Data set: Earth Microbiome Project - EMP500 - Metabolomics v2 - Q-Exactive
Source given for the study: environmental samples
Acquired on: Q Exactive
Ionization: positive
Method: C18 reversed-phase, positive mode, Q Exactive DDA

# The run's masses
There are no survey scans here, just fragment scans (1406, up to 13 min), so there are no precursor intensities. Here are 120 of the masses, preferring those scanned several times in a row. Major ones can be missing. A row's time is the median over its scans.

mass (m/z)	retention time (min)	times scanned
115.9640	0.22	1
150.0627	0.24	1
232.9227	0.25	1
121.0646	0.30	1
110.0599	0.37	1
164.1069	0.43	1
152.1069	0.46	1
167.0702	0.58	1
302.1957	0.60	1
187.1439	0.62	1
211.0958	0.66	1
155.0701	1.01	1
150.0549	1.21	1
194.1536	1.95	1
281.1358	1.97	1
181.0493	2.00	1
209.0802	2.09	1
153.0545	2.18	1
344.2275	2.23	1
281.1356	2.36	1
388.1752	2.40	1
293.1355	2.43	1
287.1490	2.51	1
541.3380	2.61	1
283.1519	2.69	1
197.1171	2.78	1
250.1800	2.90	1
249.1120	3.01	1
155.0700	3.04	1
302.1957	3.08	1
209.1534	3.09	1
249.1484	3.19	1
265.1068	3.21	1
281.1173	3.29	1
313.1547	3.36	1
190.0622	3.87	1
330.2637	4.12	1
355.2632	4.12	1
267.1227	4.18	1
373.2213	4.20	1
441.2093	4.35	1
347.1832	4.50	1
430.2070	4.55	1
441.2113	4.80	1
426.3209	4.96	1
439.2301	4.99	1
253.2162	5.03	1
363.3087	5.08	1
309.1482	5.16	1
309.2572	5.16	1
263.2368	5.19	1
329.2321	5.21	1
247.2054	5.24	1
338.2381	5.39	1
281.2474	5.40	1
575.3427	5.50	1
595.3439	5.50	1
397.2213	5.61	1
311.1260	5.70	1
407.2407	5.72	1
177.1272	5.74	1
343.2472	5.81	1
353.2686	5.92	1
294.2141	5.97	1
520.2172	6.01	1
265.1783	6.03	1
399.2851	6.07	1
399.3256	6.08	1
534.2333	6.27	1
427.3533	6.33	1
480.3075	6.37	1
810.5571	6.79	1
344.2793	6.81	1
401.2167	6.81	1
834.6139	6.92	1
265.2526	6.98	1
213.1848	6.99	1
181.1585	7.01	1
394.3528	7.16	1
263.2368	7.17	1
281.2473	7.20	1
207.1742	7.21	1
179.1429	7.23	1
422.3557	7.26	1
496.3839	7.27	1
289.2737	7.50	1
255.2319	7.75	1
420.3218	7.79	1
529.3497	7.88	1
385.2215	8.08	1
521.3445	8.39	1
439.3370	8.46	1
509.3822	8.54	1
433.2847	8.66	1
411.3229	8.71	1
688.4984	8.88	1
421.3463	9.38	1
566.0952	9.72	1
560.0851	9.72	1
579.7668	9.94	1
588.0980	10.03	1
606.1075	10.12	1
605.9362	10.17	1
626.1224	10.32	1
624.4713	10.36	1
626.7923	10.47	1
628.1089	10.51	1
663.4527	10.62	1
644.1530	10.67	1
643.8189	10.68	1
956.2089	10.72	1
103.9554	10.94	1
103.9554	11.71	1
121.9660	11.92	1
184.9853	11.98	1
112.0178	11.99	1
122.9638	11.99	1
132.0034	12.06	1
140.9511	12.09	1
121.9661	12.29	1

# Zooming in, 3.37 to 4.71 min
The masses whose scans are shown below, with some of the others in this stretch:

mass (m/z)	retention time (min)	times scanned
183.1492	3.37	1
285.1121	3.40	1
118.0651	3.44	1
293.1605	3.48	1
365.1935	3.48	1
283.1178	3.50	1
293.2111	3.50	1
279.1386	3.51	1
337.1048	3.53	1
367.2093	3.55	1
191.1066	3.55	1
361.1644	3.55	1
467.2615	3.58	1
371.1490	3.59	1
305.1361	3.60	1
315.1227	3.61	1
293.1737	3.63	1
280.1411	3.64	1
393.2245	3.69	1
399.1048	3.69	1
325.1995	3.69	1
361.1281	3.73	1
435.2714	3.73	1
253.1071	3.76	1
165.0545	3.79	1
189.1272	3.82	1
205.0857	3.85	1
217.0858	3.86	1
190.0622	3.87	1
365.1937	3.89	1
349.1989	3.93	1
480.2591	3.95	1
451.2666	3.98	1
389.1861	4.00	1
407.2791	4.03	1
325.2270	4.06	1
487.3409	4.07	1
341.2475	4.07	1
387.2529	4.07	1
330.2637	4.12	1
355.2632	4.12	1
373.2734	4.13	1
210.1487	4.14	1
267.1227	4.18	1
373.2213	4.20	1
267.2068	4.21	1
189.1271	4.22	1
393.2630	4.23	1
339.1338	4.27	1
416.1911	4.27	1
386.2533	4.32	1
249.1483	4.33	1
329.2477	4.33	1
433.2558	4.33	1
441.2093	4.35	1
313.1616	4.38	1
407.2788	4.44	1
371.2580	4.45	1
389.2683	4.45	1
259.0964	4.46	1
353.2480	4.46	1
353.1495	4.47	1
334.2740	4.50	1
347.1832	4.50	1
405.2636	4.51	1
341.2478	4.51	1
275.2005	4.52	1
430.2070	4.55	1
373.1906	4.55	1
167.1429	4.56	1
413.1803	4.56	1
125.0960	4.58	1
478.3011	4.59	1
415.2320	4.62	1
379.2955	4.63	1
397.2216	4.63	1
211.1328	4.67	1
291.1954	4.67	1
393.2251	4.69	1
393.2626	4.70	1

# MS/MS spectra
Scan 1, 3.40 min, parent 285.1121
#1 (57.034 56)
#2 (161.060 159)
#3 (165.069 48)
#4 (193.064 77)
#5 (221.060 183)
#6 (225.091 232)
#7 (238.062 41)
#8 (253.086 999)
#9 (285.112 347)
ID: [M+H-H2O]+ of C17H18O5; a weak lead is guaiacyl chalcone, COc1cc(C=CC(O)c2ccc(O)c(OC)c2)ccc1O or something close to it. (p = 0.51).
Peak assignments: 57.034: C3H5O+ | 161.060: C10H9O2+ | 165.069: C13H9+ | 193.064: C14H9O+ loss of C3H8O3 | 221.060: C15H9O2+ | 225.091: C15H13O2+ loss of C2H4O2 | 253.086: C16H13O3+ loss of CH4O | 285.112: precursor
Candidates, with the chance of each: guaiacyl chalcone, COc1cc(C=CC(O)c2ccc(O)c(OC)c2)ccc1O as [M+H-H2O]+, p=0.32 | COc1cc(C=C=Cc2ccc(O)c(OC)c2)ccc1O as [M+H]+, p=0.04 | something else, p=0.64

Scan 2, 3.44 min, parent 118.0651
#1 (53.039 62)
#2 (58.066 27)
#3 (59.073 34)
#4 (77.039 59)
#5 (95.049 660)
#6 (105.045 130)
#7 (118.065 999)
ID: Tentative composition C8H8N+.

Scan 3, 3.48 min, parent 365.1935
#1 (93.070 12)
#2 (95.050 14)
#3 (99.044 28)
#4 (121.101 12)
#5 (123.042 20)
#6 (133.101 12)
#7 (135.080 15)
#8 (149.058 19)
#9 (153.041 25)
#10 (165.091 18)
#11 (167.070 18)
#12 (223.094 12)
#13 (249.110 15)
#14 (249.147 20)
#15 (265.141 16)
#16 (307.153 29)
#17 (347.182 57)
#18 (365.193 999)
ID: Tentative composition C18H30NaO6+. (p = 0.53).
Peak assignments: 93.070: C7H9+ | 95.050: C6H7O+ | 99.044: C5H7O2+ | 121.101: C9H13+ | 123.042: C5H8NaO2+ | 133.101: C10H13+ | 135.080: C9H11O+ | 149.058: C7H10NaO2+ | 165.091: C10H13O2+ | 167.070: C9H11O3+ | 223.094: C10H16NaO4+ | 249.110: C12H18NaO4+ | 249.147: C13H22NaO3+ | 265.141: C13H22NaO4+ | 347.182: C18H28NaO5+ loss of H2O | 365.193: precursor

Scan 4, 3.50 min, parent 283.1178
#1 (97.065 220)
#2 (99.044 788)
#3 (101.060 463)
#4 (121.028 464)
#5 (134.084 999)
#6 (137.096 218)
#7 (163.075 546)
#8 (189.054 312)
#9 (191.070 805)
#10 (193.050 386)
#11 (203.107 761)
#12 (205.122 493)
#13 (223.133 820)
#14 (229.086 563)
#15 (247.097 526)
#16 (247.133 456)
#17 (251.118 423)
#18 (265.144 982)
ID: The ion is C14H19O6+. This ion alone may not settle the call. (p = 0.97).
Peak assignments: 97.065: C6H9O+ | 99.044: C5H7O2+ | 101.060: C5H9O2+ | 121.028: C7H5O2+ | 137.096: C9H13O+ | 163.075: C10H11O2+ | 189.054: C11H9O3+ | 191.070: C11H11O3+ loss of C3H8O3 | 193.050: C10H9O4+ loss of C4H10O2 | 203.107: C13H15O2+ loss of CH4O4 | 205.122: C13H17O2+ loss of CH2O4 | 229.086: C14H13O3+ loss of 3 H2O | 247.097: C14H15O4+ loss of 2 H2O

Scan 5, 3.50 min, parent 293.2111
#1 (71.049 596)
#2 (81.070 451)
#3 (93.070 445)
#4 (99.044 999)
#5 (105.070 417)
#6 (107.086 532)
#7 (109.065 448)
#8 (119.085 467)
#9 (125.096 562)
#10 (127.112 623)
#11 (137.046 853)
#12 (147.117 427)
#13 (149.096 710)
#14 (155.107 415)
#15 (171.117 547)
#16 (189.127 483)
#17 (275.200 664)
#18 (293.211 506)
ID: Ion C18H29O3+, likely [M+H]+ of C18H28O3; structure open. (p = 0.79).
Peak assignments: 71.049: C4H7O+ | 81.070: C6H9+ | 93.070: C7H9+ | 99.044: C5H7O2+ | 105.070: C8H9+ | 107.086: C8H11+ | 109.065: C7H9O+ | 119.085: C9H11+ | 125.096: C8H13O+ | 127.112: C8H15O+ | 147.117: C11H15+ | 149.096: C10H13O+ | 155.107: C9H15O2+ | 189.127: C13H17O+ | 275.200: C18H27O2+ loss of H2O | 293.211: precursor

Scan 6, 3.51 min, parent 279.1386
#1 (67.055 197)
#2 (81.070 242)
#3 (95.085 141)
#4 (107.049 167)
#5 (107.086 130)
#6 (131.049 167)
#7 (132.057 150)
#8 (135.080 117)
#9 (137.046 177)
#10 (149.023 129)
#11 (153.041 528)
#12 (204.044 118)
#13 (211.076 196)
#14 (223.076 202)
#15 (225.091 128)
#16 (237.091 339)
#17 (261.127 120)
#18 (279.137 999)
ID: Ion C19H19O2+, likely [M+H]+ of C19H18O2; structure open. (p = 0.72).
Peak assignments: 67.055: C5H7+ | 81.070: C6H9+ | 95.085: C7H11+ | 107.049: C7H7O+ | 107.086: C8H11+ | 131.049: C9H7O+ | 132.057: C9H8O+• | 135.080: C9H11O+ | 211.076: C14H11O2+ loss of C5H8 | 223.076: C15H11O2+ loss of C4H8 | 225.091: C15H13O2+ loss of C4H6 | 237.091: C16H13O2+ loss of C3H6 | 261.127: C19H17O+ loss of H2O | 279.137: precursor
Candidates for C19H18O2 [M+H]+, with the chance of each: Oc1ccc2cc1-c1cc(ccc1O)CCC=CC=CC2, p=0.14 | Oc1ccc2cc1Oc1ccc(cc1)CCC=CC=CC2, p=0.07 | something else, p=0.79

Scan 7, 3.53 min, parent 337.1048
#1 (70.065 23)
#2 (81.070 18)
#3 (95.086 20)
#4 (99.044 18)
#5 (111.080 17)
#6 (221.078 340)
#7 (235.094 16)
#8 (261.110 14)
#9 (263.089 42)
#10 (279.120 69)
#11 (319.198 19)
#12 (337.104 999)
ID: Tentative composition C18H18NaO5+. This scan alone may not settle the call. (p = 0.70).
Peak assignments: 81.070: C6H9+ | 95.086: C7H11+ | 99.044: C5H7O2+ | 111.080: C7H11O+ | 221.078: C10H14NaO4+ | 337.104: precursor

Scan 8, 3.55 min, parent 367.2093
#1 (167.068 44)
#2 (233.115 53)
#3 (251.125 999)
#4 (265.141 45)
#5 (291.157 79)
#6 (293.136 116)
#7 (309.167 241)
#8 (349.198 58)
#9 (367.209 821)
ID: Ion C18H32NaO6+, likely [M+Na]+ of C18H32O6; structure open. (p = 0.88).
Peak assignments: 167.068: C7H12NaO3+ | 233.115: C12H18NaO3+ | 251.125: C12H20NaO4+ | 265.141: C13H22NaO4+ | 291.157: C15H24NaO4+ loss of C3H8O2 | 293.136: C14H22NaO5+ loss of C4H10O | 309.167: C15H26NaO5+ loss of C3H6O | 349.198: C18H30NaO5+ loss of H2O | 367.209: precursor

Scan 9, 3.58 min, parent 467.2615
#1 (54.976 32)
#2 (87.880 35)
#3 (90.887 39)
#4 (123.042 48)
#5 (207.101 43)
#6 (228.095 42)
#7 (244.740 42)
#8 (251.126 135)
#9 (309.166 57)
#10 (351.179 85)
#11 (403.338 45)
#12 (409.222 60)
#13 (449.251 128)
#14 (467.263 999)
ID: Ion C23H40NaO8+, likely [M+Na]+ of C23H40O8; structure open. (p = 0.89).
Peak assignments: 123.042: C5H8NaO2+ | 207.101: C12H15O3+ | 251.126: C12H20NaO4+ | 309.166: C15H26NaO5+ | 449.251: C23H38NaO7+ loss of H2O | 467.263: precursor

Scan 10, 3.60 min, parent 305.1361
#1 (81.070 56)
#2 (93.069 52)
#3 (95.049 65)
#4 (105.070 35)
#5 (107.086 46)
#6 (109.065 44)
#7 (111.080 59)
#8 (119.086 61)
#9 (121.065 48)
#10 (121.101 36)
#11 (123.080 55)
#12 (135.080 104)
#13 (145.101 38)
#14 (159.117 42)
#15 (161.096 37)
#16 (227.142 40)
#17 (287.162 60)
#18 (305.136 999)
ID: Small ions: 159.117 C12H15+, 145.101 C11H13+, 135.080 C9H11O+, 123.080 C8H11O+, 121.101 C9H13+, 121.065 C8H9O+, 119.086 C9H11+, 111.080 C7H11O+, 109.065 C7H9O+, 107.086 C8H11+, 105.070 C8H9+, 95.049 C6H7O+, 93.069 C7H9+, 81.070 C6H9+. No confident formula. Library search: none.

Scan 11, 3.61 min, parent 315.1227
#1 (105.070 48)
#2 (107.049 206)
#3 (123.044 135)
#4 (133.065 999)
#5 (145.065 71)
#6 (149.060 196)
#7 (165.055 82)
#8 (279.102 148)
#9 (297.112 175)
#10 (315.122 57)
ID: Ion C18H19O5+, likely [M+H]+ of C18H18O5; structure open. (p = 0.99).
Peak assignments: 105.070: C8H9+ | 107.049: C7H7O+ | 123.044: C7H7O2+ | 133.065: C9H9O+ | 145.065: C10H9O+ | 149.060: C9H9O2+ | 165.055: C9H9O3+ | 279.102: C18H15O3+ loss of 2 H2O | 297.112: C18H17O4+ loss of H2O | 315.122: precursor
Candidates for C18H18O5 [M+H]+, with the chance of each: 5-Hydroxyenterolactone, O=C1OCC(Cc2cccc(O)c2)C1Cc1cc(O)cc(O)c1, p=0.26 | 4'-Hydroxyenterolactone, O=C1OCC(Cc2ccc(O)c(O)c2)C1Cc1cccc(O)c1, p=0.10 | 4-Hydroxyenterolactone, O=C1OCC(Cc2cccc(O)c2)C1Cc1ccc(O)c(O)c1, p=0.08 | 6'-Hydroxyenterolactone, O=C1OCC(Cc2cc(O)ccc2O)C1Cc1cccc(O)c1, p=0.04 | 6-Hydroxyenterolactone, O=C1OCC(Cc2cccc(O)c2)C1Cc1cc(O)ccc1O, p=0.04 | something else, p=0.48

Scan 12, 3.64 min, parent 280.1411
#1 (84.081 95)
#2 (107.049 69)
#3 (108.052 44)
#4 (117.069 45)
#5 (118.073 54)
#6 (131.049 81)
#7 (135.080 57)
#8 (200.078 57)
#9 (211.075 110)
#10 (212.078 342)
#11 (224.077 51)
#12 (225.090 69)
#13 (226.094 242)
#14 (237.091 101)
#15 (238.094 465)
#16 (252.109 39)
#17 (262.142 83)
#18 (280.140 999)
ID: Losses from the precursor: C3H6 to 238.094, C4H8 to 224.077, C5H8 to 212.078. Small ions: 135.080 C9H11O+, 117.069 C9H9+, 107.049 C7H7O+, 84.081 C5H10N+. Possible markers: 84.081 (lysine or pipecolate immonium). No confident formula. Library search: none.

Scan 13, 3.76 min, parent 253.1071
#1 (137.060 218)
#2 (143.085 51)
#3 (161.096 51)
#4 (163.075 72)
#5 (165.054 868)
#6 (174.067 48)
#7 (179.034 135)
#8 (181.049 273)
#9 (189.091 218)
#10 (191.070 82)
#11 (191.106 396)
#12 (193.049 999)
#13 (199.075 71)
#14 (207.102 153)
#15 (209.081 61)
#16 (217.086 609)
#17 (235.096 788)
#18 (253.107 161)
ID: Ion C13H17O5+, likely [M+H]+ of C13H16O5; structure open. (p = 0.93).
Peak assignments: 137.060: C8H9O2+ | 143.085: C11H11+ | 161.096: C11H13O+ loss of C2H4O4 | 163.075: C10H11O2+ loss of C3H6O3 | 165.054: C9H9O3+ loss of C4H8O2 | 179.034: C9H7O4+ loss of C4H10O | 181.049: C9H9O4+ loss of C4H8O | 189.091: C12H13O2+ loss of CH2O2 + H2O | 191.070: C11H11O3+ loss of C2H6O2 | 191.106: C12H15O2+ loss of CH2O3 | 193.049: C10H9O4+ loss of C3H8O | 199.075: C13H11O2+ loss of 3 H2O | 207.102: C12H15O3+ loss of CH2O2 | 209.081: C11H13O4+ loss of C2H4O | 217.086: C13H13O3+ loss of 2 H2O | 235.096: C13H15O4+ loss of H2O | 253.107: precursor

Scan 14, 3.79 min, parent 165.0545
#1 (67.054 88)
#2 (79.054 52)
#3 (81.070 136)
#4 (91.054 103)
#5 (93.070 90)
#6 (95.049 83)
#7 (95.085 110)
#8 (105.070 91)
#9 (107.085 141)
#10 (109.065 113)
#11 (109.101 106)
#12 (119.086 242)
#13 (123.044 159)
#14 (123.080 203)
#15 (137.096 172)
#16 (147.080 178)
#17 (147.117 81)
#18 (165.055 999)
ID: The ion is C9H9O3+. This scan alone may not settle the call.

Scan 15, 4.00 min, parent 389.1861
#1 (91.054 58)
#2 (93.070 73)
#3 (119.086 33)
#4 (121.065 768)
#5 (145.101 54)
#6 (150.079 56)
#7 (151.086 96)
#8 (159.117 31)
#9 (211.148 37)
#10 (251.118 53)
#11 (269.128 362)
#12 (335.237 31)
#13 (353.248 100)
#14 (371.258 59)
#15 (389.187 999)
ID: Small ions: 151.086 C8H11N2O+, 145.101 C11H13+, 121.065 C8H9O+, 93.070 C7H9+, 91.054 C7H7+. Ranked ion formulas (unconfirmed): C24H25N2O3+ 0.46. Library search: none.

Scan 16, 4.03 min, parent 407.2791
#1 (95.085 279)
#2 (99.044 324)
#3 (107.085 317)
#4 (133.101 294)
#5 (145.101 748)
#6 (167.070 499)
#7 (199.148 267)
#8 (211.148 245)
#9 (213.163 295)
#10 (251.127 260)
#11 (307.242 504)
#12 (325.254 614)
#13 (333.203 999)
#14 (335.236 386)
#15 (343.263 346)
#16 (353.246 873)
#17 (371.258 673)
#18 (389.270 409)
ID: Ion C24H39O5+, likely [M+H]+ of C24H38O5; structure open. (p = 0.93).
Peak assignments: 95.085: C7H11+ | 99.044: C5H7O2+ | 107.085: C8H11+ | 133.101: C10H13+ | 145.101: C11H13+ | 167.070: C9H11O3+ | 199.148: C15H19+ | 211.148: C16H19+ | 213.163: C16H21+ | 251.127: C14H19O4+ | 307.242: C23H31+ | 335.236: C24H31O+ | 343.263: C23H35O2+ loss of CH2O2 + H2O | 353.246: C24H33O2+ loss of 3 H2O | 371.258: C24H35O3+ loss of 2 H2O
Candidates for C24H38O5 [M+H]+, with the chance of each: 3-alpha-7-beta-12-keto, CC(CCC(=O)O)C1CCC2C3C(O)CC4CC(O)CCC4(C)C3CC(=O)C12C, p=0.07 | CC(CCC(=O)O)C1CCC2C3CCC4CC(O)CCC4(C)C3C(O)C(=O)C12C, p=0.07 | 3alpha,9alpha-Dihydroxy-11-oxo-5beta-cholan-24-oic Acid, CC(CCC(=O)O)C1CCC2C3CCC4CC(O)CCC4(C)C3(O)C(=O)CC12C, p=0.05 | CC(CCC(=O)O)C1CC(=O)C2C3CCC4CC(O)CCC4(C)C3CC(O)C12C, p=0.03 | something else, p=0.78

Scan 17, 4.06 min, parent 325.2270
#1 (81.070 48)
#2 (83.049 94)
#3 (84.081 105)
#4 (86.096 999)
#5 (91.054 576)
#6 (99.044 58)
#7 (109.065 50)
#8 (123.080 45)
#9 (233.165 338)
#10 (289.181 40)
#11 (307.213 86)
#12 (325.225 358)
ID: The ion is C21H29N2O+. (p = 1.00).
Peak assignments: 81.070: C6H9+ | 83.049: C5H7O+ | 84.081: C5H10N+ | 86.096: C5H12N+ | 91.054: C7H7+ | 109.065: C7H9O+ | 123.080: C8H11O+ | 233.165: C14H21N2O+ loss of C7H8 | 325.225: precursor

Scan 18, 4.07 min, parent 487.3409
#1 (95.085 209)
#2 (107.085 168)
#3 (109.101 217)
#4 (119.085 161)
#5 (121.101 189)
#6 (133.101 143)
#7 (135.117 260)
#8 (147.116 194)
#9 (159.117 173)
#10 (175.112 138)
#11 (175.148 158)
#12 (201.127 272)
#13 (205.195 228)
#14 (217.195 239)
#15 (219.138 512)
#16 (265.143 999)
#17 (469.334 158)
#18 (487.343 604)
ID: The ion is C30H47O5+. (p = 0.99).
Peak assignments: 95.085: C7H11+ | 107.085: C8H11+ | 109.101: C8H13+ | 119.085: C9H11+ | 121.101: C9H13+ | 133.101: C10H13+ | 135.117: C10H15+ | 147.116: C11H15+ | 159.117: C12H15+ | 175.112: C12H15O+ | 175.148: C13H19+ | 201.127: C14H17O+ | 205.195: C15H25+ | 217.195: C16H25+ | 219.138: C14H19O2+ | 265.143: C15H21O4+ | 487.343: precursor

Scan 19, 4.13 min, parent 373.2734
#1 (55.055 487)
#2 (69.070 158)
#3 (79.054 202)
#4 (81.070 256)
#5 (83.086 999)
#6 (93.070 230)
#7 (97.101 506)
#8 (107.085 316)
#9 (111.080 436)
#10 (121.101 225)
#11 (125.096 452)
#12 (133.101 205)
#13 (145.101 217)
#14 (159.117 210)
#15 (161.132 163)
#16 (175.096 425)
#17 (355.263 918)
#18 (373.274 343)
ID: Level 3: related to the [M+H-H2O]+ ion of 8-hydroxy-8-(3-octyloxiran-2-yl)octanoic acid, CCCCCCCCC1OC1C(O)CCCCCCC(=O)O, with +C6H4 (+76.0313 Da). Ion formula C24H37O3+. The link is tentative.
Peak assignments: 55.055: C4H7+ | 69.070: C5H9+ | 79.054: C6H7+ | 81.070: C6H9+ | 83.086: C6H11+ | 93.070: C7H9+ | 97.101: C7H13+ | 107.085: C8H11+ | 111.080: C7H11O+ | 121.101: C9H13+ | 125.096: C8H13O+ | 133.101: C10H13+ | 145.101: C11H13+ | 159.117: C12H15+ | 161.132: C12H17+ | 355.263: C24H35O2+ loss of H2O | 373.274: precursor

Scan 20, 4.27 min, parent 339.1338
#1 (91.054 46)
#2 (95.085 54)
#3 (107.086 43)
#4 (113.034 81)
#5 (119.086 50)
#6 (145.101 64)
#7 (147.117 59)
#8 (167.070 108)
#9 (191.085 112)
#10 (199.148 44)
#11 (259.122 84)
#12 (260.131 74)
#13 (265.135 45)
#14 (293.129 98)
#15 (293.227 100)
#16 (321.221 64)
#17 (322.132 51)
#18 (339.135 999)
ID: Tentative composition C19H19N2O4+. (p = 0.53).
Peak assignments: 91.054: C7H7+ | 95.085: C7H11+ | 107.086: C8H11+ | 113.034: C4H5N2O2+ | 119.086: C9H11+ | 145.101: C11H13+ | 147.117: C11H15+ | 167.070: C9H11O3+ | 191.085: C15H11+ | 259.122: C18H15N2+ loss of CH4O4 | 260.131: C18H16N2+• | 293.129: C18H17N2O2+ loss of CH2O2 | 322.132: C19H18N2O3+• | 339.135: precursor

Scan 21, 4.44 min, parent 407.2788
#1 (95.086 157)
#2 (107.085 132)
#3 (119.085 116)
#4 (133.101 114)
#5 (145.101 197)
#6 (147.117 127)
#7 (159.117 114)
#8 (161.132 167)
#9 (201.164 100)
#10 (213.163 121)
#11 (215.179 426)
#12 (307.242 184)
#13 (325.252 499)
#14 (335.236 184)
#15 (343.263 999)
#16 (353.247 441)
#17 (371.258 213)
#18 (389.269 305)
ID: Ion C24H39O5+, likely [M+H]+ of C24H38O5; structure open. (p = 0.95). Class: Steroids and steroid derivatives.
Peak assignments: 95.086: C7H11+ | 107.085: C8H11+ | 119.085: C9H11+ | 133.101: C10H13+ | 145.101: C11H13+ | 147.117: C11H15+ | 159.117: C12H15+ | 161.132: C12H17+ | 201.164: C15H21+ | 213.163: C16H21+ | 215.179: C16H23+ | 307.242: C23H31+ | 325.252: C23H33O+ | 335.236: C24H31O+ | 343.263: C23H35O2+ loss of CH2O2 + H2O | 353.247: C24H33O2+ loss of 3 H2O | 371.258: C24H35O3+ loss of 2 H2O | 389.269: C24H37O4+ loss of H2O
Candidates for C24H38O5 [M+H]+, with the chance of each: 3-alpha-7-beta-12-keto, CC(CCC(=O)O)C1CCC2C3C(O)CC4CC(O)CCC4(C)C3CC(=O)C12C, p=0.07 | CC(CCC(=O)O)C1CCC2C3CCC4CC(O)CCC4(C)C3C(O)C(=O)C12C, p=0.07 | 3alpha,9alpha-Dihydroxy-11-oxo-5beta-cholan-24-oic Acid, CC(CCC(=O)O)C1CCC2C3CCC4CC(O)CCC4(C)C3(O)C(=O)CC12C, p=0.05 | CC(CCC(=O)O)C1CC(=O)C2C3CCC4CC(O)CCC4(C)C3CC(O)C12C, p=0.03 | something else, p=0.78

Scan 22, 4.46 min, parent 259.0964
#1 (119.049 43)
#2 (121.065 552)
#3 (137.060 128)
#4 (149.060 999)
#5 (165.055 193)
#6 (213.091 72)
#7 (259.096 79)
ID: C15H14O4, seen as [M+H]+; assigned to O-Desmethylangolensin, CC(C(=O)c1ccc(O)cc1O)c1ccc(O)cc1. (p = 0.97).
Peak assignments: 119.049: C8H7O+ | 121.065: C8H9O+ (piece *C(C)c1ccc(O)cc1) | 137.060: C8H9O2+ | 149.060: C9H9O2+ (piece *C(=O)C(C)c1ccc(O)cc1) | 165.055: C9H9O3+ (piece *C(C)C(=O)c1ccc(O)cc1O) | 213.091: C14H13O2+ loss of CH2O2 | 259.096: precursor
Candidates for C15H14O4 [M+H]+, with the chance of each: O-Desmethylangolensin, CC(C(=O)c1ccc(O)cc1O)c1ccc(O)cc1, p=0.97 | something else, p=0.03

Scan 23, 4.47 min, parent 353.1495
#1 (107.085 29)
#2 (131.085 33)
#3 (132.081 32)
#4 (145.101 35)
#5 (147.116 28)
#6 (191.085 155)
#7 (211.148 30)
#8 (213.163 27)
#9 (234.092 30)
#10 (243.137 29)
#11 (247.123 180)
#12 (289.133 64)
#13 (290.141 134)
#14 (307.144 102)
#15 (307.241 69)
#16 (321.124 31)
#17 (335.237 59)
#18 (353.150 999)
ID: Ion C20H21N2O4+, likely [M+H]+ of C20H20N2O4; structure open. (p = 0.72).
Peak assignments: 107.085: C8H11+ | 131.085: C10H11+ | 132.081: C9H10N+ | 145.101: C11H13+ | 147.116: C11H15+ | 191.085: C15H11+ | 211.148: C16H19+ | 234.092: C16H12NO+ | 243.137: C16H19O2+ | 247.123: C17H15N2+ | 289.133: C19H17N2O+ loss of CH2O2 + H2O | 290.141: C19H18N2O+• | 307.144: C19H19N2O2+ loss of CH2O2 | 321.124: C19H17N2O3+ loss of CH4O | 353.150: precursor

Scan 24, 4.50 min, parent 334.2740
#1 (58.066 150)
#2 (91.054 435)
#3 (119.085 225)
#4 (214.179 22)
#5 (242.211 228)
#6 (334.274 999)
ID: Ion C21H36NO2+, likely [M]+ of C21H36NO2; structure open. (p = 0.83).
Peak assignments: 58.066: C3H8N+ | 91.054: C7H7+ | 119.085: C9H11+ | 214.179: C12H24NO2+ | 242.211: C14H28NO2+ loss of C7H8 | 334.274: precursor
Candidates for C21H36NO2 [M]+, with the chance of each: C[N+](C)(CCCCCCCCCCCC(=O)O)Cc1ccccc1 (in silico), p=0.12 | CCc1ccc(C[N+](C)(C)CCCCCCCCCC(=O)O)cc1 (in silico), p=0.04 | something else, p=0.84

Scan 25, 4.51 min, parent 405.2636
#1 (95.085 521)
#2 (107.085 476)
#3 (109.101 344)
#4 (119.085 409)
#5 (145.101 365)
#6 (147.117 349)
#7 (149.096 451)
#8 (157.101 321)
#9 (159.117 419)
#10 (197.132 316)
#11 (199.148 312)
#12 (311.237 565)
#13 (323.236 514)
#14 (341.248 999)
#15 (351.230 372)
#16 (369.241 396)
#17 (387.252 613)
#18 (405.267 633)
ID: The ion is C24H37O5+. (p = 0.99).
Peak assignments: 95.085: C7H11+ | 107.085: C8H11+ | 109.101: C8H13+ | 119.085: C9H11+ | 145.101: C11H13+ | 147.117: C11H15+ | 149.096: C10H13O+ | 157.101: C12H13+ | 159.117: C12H15+ | 197.132: C15H17+ | 199.148: C15H19+ | 311.237: C22H31O+ loss of C2H6O4 | 323.236: C23H31O+ | 341.248: C23H33O2+ loss of CH2O2 + H2O | 369.241: C24H33O3+ loss of 2 H2O | 387.252: C24H35O4+ loss of H2O | 405.267: precursor

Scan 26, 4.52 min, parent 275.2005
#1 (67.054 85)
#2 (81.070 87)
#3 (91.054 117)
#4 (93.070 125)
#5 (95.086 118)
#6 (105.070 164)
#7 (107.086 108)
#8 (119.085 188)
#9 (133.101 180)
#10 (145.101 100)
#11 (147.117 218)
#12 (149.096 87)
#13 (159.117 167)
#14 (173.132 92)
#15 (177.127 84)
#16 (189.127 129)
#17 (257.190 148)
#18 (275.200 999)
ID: The ion is C18H27O2+. (p = 1.00).
Peak assignments: 67.054: C5H7+ | 81.070: C6H9+ | 91.054: C7H7+ | 93.070: C7H9+ | 95.086: C7H11+ | 105.070: C8H9+ | 107.086: C8H11+ | 119.085: C9H11+ | 133.101: C10H13+ | 145.101: C11H13+ | 147.117: C11H15+ | 149.096: C10H13O+ | 159.117: C12H15+ | 173.132: C13H17+ | 177.127: C12H17O+ loss of C6H10O | 189.127: C13H17O+ loss of C5H10O | 257.190: C18H25O+ loss of H2O | 275.200: precursor

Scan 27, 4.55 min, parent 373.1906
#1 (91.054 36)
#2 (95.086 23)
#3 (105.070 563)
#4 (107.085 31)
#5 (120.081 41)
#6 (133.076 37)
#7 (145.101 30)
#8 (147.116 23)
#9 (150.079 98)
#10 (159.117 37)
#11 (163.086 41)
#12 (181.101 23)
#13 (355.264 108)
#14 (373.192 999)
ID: Tentative composition C24H25N2O2+. (p = 0.53).
Peak assignments: 91.054: C7H7+ | 95.086: C7H11+ | 105.070: C8H9+ | 107.085: C8H11+ | 120.081: C8H10N+ | 133.076: C8H9N2+ | 145.101: C11H13+ | 147.116: C11H15+ | 150.079: C8H10N2O+• | 159.117: C12H15+ | 163.086: C9H11N2O+ | 181.101: C14H13+ | 373.192: precursor

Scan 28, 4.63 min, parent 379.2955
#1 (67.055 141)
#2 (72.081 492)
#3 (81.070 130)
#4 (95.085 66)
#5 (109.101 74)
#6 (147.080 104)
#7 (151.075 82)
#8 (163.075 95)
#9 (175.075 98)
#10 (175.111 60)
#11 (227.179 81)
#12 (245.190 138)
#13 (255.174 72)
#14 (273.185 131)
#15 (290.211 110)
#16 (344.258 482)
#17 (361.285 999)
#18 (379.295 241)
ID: Ion C22H39N2O3+, likely [M+H]+ of C22H38N2O3; structure open. (p = 0.73).
Peak assignments: 67.055: C5H7+ | 72.081: C4H10N+ | 81.070: C6H9+ | 95.085: C7H11+ | 109.101: C8H13+ | 147.080: C10H11O+ | 151.075: C9H11O2+ | 163.075: C10H11O2+ | 175.075: C11H11O2+ | 175.111: C12H15O+ | 245.190: C17H25O+ | 290.211: C18H28NO2+ loss of C4H11NO | 344.258: C22H34NO2+ loss of H2O + NH3 | 361.285: C22H37N2O2+ loss of H2O | 379.295: precursor

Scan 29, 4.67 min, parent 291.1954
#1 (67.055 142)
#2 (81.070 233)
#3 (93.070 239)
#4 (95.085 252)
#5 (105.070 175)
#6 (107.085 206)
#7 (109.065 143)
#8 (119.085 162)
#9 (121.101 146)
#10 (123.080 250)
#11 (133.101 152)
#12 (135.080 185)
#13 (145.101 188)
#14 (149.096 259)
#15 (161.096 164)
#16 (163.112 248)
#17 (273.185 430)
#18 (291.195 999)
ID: The ion is C18H27O3+. (p = 1.00).
Peak assignments: 67.055: C5H7+ | 81.070: C6H9+ | 93.070: C7H9+ | 95.085: C7H11+ | 105.070: C8H9+ | 107.085: C8H11+ | 109.065: C7H9O+ | 119.085: C9H11+ | 121.101: C9H13+ | 123.080: C8H11O+ | 133.101: C10H13+ | 135.080: C9H11O+ | 145.101: C11H13+ | 149.096: C10H13O+ | 161.096: C11H13O+ | 163.112: C11H15O+ | 273.185: C18H25O2+ loss of H2O | 291.195: precursor

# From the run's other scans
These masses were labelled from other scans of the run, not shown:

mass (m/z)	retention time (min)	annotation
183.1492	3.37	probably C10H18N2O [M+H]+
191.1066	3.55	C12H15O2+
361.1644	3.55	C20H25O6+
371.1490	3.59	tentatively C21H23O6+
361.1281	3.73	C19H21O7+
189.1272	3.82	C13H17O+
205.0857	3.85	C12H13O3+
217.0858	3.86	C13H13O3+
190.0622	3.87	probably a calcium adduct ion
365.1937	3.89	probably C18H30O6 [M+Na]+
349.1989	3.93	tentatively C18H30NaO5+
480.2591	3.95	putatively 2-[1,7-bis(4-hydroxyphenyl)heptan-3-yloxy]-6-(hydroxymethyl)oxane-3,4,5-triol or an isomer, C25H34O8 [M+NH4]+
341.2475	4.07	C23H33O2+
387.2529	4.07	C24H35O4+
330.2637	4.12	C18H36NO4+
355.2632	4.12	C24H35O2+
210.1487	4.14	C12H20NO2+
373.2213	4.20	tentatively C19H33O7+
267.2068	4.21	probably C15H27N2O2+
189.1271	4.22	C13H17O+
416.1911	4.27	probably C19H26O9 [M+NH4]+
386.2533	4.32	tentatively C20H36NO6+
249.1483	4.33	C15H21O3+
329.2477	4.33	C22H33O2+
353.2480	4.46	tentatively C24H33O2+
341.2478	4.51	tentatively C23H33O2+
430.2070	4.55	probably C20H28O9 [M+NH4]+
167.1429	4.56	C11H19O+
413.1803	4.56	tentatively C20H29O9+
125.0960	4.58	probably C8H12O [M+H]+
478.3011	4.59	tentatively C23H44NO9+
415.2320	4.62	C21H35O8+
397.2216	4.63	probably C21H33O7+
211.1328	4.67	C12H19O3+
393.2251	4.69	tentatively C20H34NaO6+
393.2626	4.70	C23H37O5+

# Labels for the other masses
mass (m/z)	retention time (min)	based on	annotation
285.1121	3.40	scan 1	tentatively guaiacyl chalcone or an isomer, C17H18O5 [M+H-H2O]+
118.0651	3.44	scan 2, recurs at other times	tentatively C8H8N+ (perhaps background, or a peak's tail)
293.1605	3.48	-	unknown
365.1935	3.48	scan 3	tentatively C18H30NaO6+
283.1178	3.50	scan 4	probably C14H19O6+
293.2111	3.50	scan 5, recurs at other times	probably C18H28O3 [M+H]+ (perhaps background, or a peak's tail)
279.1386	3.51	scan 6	probably C19H18O2 [M+H]+
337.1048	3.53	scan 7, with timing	probably [M+Na]+ of the molecule that gives 315.1227 (C18H18O5)
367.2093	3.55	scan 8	probably C18H32O6 [M+Na]+
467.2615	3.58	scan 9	probably C23H40O8 [M+Na]+
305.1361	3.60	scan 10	unknown
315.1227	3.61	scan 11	probably C18H18O5 [M+H]+
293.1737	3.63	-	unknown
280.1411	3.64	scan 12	unknown
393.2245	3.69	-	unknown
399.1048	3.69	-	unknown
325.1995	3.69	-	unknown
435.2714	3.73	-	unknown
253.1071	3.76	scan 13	probably C13H16O5 [M+H]+
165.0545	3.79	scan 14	probably C9H9O3+
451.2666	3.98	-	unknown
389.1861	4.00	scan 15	unknown
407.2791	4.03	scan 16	probably C24H38O5 [M+H]+
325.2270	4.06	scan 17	C21H29N2O+
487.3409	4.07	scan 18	C30H47O5+
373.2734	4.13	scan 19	C24H37O3+
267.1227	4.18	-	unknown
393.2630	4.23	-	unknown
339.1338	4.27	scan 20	tentatively C19H19N2O4+
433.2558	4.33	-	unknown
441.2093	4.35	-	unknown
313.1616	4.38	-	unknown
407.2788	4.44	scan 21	probably C24H38O5 [M+H]+
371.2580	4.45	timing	probably [M+H-2H2O]+ of the molecule that gives 407.2788 (C24H38O5)
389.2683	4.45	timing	probably [M+H-H2O]+ of the molecule that gives 407.2788 (C24H38O5)
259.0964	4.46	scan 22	O-Desmethylangolensin, C15H14O4 [M+H]+
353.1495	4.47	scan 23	probably C20H20N2O4 [M+H]+
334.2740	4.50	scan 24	probably C21H36NO2 [M]+
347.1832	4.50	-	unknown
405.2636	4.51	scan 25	C24H37O5+
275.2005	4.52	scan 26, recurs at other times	C18H27O2+ (perhaps background, or a peak's tail)
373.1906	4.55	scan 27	tentatively C24H25N2O2+
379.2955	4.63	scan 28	probably C22H38N2O3 [M+H]+
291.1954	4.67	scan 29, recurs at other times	C18H27O3+ (perhaps background, or a peak's tail)

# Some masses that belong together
- At 3.61 min, 2 masses probably come from one molecule, C18H18O5: 315.1227 [M+H]+ and 337.1048 [M+Na]+.
- At 4.44 min, 3 masses probably come from one molecule, C24H38O5: 407.2788 [M+H]+, 389.2683 [M+H-H2O]+ and 371.2580 [M+H-2H2O]+.